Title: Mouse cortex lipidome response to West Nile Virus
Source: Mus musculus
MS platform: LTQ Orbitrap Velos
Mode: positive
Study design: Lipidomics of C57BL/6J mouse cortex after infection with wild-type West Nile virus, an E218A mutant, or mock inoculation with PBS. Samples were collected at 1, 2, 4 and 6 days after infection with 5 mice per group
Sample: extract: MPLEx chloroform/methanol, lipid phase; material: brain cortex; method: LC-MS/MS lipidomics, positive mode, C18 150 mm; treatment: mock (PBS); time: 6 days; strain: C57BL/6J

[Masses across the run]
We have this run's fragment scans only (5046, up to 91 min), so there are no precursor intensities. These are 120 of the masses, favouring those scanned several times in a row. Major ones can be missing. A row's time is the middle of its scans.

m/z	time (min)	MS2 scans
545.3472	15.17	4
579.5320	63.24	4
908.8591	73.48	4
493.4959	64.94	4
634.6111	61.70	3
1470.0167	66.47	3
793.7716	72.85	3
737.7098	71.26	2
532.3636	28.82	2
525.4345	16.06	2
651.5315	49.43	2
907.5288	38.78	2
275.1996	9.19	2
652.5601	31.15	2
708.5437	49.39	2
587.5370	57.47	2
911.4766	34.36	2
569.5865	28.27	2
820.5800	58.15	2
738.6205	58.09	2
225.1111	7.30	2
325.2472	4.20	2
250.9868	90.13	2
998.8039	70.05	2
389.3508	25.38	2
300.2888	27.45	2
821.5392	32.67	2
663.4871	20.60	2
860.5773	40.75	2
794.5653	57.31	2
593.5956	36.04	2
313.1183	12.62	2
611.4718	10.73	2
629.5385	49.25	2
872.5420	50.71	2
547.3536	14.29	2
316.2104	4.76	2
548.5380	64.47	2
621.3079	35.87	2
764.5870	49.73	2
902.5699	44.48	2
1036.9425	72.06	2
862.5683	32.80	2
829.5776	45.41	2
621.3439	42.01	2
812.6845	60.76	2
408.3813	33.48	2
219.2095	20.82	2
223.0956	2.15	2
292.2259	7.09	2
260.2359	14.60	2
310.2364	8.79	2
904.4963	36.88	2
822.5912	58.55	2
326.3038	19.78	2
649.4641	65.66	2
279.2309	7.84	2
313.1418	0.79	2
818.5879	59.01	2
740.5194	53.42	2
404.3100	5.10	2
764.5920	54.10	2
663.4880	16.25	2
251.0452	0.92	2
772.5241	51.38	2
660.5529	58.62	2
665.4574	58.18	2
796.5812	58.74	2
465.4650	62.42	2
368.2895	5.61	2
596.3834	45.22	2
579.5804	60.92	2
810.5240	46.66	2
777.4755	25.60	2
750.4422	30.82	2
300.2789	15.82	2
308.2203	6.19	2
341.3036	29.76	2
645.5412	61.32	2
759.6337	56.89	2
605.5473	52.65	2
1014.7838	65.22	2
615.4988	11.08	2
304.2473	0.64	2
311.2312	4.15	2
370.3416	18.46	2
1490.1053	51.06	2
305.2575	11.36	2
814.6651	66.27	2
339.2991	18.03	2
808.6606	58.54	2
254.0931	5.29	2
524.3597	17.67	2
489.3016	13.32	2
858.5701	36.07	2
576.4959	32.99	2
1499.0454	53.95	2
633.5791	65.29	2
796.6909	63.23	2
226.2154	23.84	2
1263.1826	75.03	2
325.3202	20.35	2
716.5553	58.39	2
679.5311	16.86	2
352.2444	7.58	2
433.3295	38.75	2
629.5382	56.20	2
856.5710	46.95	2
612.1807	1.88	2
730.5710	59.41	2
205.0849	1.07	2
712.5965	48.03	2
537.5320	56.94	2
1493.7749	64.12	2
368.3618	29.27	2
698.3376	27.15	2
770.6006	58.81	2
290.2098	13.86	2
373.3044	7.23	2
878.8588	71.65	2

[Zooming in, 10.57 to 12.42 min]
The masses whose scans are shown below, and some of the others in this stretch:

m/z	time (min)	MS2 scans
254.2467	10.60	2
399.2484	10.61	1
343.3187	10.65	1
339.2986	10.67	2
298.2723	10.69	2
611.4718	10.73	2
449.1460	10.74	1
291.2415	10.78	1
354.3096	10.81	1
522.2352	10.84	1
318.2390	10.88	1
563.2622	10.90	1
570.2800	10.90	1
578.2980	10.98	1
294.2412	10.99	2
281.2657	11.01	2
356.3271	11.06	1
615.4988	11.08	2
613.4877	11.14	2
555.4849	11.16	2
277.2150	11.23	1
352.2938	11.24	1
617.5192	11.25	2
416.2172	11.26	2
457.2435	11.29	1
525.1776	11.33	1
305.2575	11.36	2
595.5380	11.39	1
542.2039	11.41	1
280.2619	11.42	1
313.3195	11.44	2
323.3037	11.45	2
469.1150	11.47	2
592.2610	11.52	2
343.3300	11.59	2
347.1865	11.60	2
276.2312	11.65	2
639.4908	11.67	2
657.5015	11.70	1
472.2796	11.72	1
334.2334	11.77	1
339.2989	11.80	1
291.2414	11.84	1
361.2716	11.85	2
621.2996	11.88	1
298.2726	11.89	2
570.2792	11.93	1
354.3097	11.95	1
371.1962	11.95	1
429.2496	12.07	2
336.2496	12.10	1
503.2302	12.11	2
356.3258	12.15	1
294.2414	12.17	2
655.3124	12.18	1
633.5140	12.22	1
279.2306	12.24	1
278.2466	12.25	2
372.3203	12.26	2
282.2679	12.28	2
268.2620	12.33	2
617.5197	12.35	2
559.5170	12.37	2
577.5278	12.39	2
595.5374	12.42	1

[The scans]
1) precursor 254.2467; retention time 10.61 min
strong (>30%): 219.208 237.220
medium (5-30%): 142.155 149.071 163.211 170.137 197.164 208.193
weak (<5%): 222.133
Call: Tentative composition C16H32NO+.

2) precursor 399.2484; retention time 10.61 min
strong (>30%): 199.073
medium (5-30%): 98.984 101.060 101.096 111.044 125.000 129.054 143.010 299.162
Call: Likely Tri(butoxyethyl)phosphate, CCCCOCCOP(=O)(OCCOCCCC)OCCOCCCC or a close isomer (C18H39O7P, [M+H]+). (p = 0.89). Class: Organic phosphoric acids and derivatives.
Assigned peaks:
- 98.984: H4O4P+
- 101.060: C5H9O2+
- 101.096: C6H13O+
- 111.044: C6H7O2+
- 125.000: C2H6O4P+
- 129.054: C6H9O3+
- 143.010: C2H8O5P+
- 199.073: C6H16O5P+
- 299.162: C12H28O6P+
Ranked candidates for C18H39O7P [M+H]+:
- Tri(butoxyethyl)phosphate, CCCCOCCOP(=O)(OCCOCCCC)OCCOCCCC: 0.45
- none of these: 0.55

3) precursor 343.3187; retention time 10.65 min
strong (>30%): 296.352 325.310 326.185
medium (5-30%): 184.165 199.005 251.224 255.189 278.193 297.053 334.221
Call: Tentative composition C21H43O3+. Some main peaks are unassigned, so the spectrum may be mixed.

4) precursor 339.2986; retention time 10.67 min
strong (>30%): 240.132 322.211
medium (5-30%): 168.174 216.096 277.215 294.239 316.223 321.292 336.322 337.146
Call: Tentative composition C20H39N2O2+.

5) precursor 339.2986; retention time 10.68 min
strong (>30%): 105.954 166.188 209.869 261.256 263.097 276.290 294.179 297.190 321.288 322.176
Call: Tentative composition C20H39N2O2+. This scan alone may not settle the call. Some main peaks are unassigned, so the spectrum may be mixed.

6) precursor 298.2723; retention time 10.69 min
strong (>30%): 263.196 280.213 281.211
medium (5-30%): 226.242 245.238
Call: Tentative composition C18H36NO2+. Some main peaks are unassigned, so the spectrum may be mixed.

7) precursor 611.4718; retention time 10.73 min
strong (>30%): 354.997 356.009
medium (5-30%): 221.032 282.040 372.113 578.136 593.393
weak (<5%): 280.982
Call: Likely siloxane background ion. This scan alone may not settle the call. (p = 0.93)

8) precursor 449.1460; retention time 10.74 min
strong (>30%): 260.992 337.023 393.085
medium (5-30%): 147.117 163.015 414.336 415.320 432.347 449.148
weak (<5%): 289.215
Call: Precursor loses C4H8 to 393.085. Low-mass fragments fit 147.117 C11H15+.

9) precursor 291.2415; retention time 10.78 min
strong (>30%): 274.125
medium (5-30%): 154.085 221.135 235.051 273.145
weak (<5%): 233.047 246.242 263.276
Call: Ion formula C18H31N2O+; adduct and structure open. This scan alone may not settle the call. Some main peaks are unassigned, so the spectrum may be mixed.

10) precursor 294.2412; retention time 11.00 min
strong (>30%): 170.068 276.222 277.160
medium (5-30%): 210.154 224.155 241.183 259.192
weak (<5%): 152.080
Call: Ion formula C18H32NO2+; adduct and structure open. This scan alone may not settle the call. Some main peaks are unassigned, so the spectrum may be mixed.

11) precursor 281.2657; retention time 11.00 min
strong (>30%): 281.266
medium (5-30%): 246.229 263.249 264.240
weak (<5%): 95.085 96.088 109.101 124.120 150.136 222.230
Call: Tentative composition C18H34NO+. What was isolated is the M+1 isotope of that ion.

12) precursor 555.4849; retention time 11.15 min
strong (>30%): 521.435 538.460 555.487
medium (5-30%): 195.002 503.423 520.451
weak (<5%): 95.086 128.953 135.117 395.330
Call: Tentative composition C36H63N2O2+. This ion alone may not settle the call.

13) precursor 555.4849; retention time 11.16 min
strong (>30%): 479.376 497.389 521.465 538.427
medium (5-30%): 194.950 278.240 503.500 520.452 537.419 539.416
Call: Tentative composition C36H63N2O2+. This ion alone may not settle the call. Some main peaks are unassigned, so the spectrum may be mixed.

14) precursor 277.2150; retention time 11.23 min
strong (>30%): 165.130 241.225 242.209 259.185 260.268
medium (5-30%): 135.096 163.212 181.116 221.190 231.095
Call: Ion formula C18H29O2+; adduct and structure open. This scan alone may not settle the call. Some main peaks are unassigned, so the spectrum may be mixed.

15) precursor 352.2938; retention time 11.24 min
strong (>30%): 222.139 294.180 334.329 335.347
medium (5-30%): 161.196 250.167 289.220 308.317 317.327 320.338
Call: Tentative composition C20H38N3O2+. This scan alone may not settle the call. Some main peaks are unassigned, so the spectrum may be mixed.

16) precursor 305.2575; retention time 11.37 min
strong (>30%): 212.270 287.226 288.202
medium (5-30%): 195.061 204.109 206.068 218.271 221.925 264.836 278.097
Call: Ion formula C19H33N2O+; adduct and structure open. This scan alone may not settle the call.

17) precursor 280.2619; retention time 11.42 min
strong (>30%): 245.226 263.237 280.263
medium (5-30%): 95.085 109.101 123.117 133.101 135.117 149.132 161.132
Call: Likely formula C18H33NO ([M+H]+, ion C18H34NO+). (p = 0.88). Class: Fatty Acyls.
Assigned peaks:
- 95.085: C7H11+
- 109.101: C8H13+
- 123.117: C9H15+
- 133.101: C10H13+
- 135.117: C10H15+
- 149.132: C11H17+
- 245.226: C18H29+ (loss of H2O + NH3)
- 263.237: C18H31O+ (loss of NH3)
- 280.263: C18H34NO+ precursor

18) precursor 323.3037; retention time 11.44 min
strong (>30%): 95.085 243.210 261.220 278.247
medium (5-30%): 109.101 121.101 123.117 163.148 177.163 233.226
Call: Precursor loses C2H7N to 278.247. Low-mass fragments fit 163.148 C12H19+, 123.117 C9H15+, 121.101 C9H13+, 109.101 C8H13+, 95.085 C7H11+. Ranked ion formulas (unconfirmed): C20H39N2O+, score 0.28.

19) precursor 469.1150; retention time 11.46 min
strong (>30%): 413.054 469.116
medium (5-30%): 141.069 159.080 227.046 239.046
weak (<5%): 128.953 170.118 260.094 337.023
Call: Precursor loses C4H8 to 413.054. Low-mass fragments fit 170.118 C9H16NO2+, 141.069 C11H9+.

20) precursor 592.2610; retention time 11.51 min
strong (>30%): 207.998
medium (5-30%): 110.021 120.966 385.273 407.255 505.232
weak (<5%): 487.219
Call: Probably LPS 22:6, C28H44NO9P, as [M+Na]+. (p = 0.79).
Assigned peaks:
- 110.021: C3H5NNaO2+
- 207.998: C3H8NNaO6P+
- 385.273: C25H37O3+
- 505.232: C25H39NaO7P+ (loss of C3H5NO2)

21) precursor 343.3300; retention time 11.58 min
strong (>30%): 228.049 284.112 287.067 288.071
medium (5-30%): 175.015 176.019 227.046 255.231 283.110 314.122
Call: Tentative composition C20H43N2O2+. This scan alone may not settle the call. Some main peaks are unassigned, so the spectrum may be mixed.

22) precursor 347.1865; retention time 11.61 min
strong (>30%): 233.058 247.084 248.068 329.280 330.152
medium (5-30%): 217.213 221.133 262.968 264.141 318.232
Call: Ion formula C20H28ClN2O+; adduct and structure open. This scan alone may not settle the call. Some main peaks are unassigned, so the spectrum may be mixed.

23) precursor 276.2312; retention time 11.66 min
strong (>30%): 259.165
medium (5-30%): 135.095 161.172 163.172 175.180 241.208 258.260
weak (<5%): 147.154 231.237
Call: Ion formula C18H30NO+; adduct and structure open. This scan alone may not settle the call. Some main peaks are unassigned, so the spectrum may be mixed.

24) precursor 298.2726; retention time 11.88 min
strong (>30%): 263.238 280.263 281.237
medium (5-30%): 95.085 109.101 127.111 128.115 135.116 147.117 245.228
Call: Tentative composition C18H36NO2+.

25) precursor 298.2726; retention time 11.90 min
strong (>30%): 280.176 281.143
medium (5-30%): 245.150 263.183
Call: Ion formula C18H36NO2+; adduct and structure open. Some main peaks are unassigned, so the spectrum may be mixed.

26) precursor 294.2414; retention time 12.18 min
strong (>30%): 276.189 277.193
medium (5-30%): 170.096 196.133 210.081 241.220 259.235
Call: Tentative composition C18H32NO2+. Some main peaks are unassigned, so the spectrum may be mixed.

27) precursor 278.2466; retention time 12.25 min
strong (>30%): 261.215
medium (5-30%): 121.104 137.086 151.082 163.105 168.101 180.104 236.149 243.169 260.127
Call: Ion formula C18H32NO+; adduct and structure open. This scan alone may not settle the call. Some main peaks are unassigned, so the spectrum may be mixed.

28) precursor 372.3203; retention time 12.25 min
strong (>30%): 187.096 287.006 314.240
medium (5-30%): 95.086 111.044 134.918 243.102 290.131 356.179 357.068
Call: Low-mass fragments fit 111.044 C6H7O2+, 95.086 C7H11+.

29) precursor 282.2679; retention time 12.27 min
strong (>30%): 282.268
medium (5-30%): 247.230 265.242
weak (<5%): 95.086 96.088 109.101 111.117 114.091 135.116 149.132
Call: Precursor loses NH3 to 265.242.

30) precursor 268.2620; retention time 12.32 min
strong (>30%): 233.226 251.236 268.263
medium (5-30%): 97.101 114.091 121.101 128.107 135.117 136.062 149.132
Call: Tentatively the lipid FA 17:1 amide (C17H33NO, [M+H]+). (p = 0.61).
Assigned peaks:
- 97.101: C7H13+
- 114.091: C6H12NO+
- 121.101: C9H13+
- 128.107: C7H14NO+
- 135.117: C10H15+
- 233.226: C17H29+ (loss of H2O + NH3)
- 251.236: C17H31O+ (loss of NH3)
- 268.263: C17H34NO+ precursor

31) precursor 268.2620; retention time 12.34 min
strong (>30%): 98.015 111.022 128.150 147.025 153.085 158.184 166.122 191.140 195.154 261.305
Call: Ion formula C17H34NO+; adduct and structure open. This scan alone may not settle the call. Some main peaks are unassigned, so the spectrum may be mixed.

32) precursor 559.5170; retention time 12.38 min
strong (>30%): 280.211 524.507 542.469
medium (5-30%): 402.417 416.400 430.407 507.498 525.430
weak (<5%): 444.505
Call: Tentative composition C36H67N2O2+. This scan alone may not settle the call. Some main peaks are unassigned, so the spectrum may be mixed.

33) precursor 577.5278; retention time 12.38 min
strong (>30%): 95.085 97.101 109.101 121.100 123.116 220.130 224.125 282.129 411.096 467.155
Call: Low-mass fragments fit 123.116 C9H15+, 121.100 C9H13+, 109.101 C8H13+, 97.101 C7H13+, 95.085 C7H11+.

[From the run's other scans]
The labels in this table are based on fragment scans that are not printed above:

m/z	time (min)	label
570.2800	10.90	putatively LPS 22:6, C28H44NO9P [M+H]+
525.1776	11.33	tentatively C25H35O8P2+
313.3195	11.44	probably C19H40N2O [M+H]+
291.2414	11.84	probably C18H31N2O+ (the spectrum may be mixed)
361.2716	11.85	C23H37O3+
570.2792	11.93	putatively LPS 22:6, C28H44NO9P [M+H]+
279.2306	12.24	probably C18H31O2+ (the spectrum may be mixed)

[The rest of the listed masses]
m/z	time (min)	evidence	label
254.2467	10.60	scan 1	tentatively C16H32NO+
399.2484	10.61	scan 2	likely Tri(butoxyethyl)phosphate or an isomer, C18H39O7P [M+H]+, usually a lab contaminant
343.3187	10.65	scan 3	tentatively C21H43O3+ (the spectrum may be mixed)
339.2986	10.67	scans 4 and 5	tentatively C20H39N2O2+
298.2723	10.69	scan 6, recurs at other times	tentatively C18H36NO2+ (the spectrum may be mixed) (perhaps background, or a peak's tail)
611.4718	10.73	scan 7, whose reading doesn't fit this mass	unknown
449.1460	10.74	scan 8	unknown
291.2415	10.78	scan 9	probably C18H31N2O+ (the spectrum may be mixed)
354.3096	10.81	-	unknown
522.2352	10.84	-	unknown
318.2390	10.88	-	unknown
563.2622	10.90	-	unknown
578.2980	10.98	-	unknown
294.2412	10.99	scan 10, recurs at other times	probably C18H32NO2+ (the spectrum may be mixed) (perhaps background, or a peak's tail)
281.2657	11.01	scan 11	perhaps an isotope peak of C18H34NO+
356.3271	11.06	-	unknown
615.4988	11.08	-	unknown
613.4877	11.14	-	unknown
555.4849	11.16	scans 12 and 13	tentatively C36H63N2O2+
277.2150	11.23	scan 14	probably C18H29O2+ (the spectrum may be mixed)
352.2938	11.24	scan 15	tentatively C20H38N3O2+ (the spectrum may be mixed)
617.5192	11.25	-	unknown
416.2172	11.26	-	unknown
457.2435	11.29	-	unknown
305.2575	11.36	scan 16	probably C19H33N2O+
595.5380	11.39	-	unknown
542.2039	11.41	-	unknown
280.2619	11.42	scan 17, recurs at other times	probably C18H33NO [M+H]+ (perhaps background, or a peak's tail)
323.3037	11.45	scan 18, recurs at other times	unknown (perhaps background, or a peak's tail)
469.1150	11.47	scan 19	unknown
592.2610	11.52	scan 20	likely LPS 22:6, C28H44NO9P [M+Na]+
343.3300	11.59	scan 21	tentatively C20H43N2O2+ (the spectrum may be mixed)
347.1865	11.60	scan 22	probably C20H28ClN2O+ (the spectrum may be mixed)
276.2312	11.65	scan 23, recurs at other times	probably C18H30NO+ (the spectrum may be mixed) (perhaps background, or a peak's tail)
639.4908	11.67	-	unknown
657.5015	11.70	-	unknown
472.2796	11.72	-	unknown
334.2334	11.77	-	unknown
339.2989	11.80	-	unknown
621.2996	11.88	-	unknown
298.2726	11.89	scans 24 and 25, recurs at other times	tentatively C18H36NO2+ (perhaps background, or a peak's tail)
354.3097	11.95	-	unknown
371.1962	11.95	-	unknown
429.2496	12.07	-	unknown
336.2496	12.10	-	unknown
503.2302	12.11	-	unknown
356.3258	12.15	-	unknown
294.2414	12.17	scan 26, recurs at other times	tentatively C18H32NO2+ (the spectrum may be mixed) (perhaps background, or a peak's tail)
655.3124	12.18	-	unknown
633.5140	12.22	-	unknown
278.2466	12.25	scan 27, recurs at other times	probably C18H32NO+ (the spectrum may be mixed) (perhaps background, or a peak's tail)
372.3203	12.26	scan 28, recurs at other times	unknown (perhaps background, or a peak's tail)
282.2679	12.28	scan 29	unknown
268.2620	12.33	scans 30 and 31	tentatively FA 17:1 amide, C17H33NO [M+H]+, usually a lab contaminant
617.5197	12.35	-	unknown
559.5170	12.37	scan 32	tentatively C36H67N2O2+ (the spectrum may be mixed)
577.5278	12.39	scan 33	unknown
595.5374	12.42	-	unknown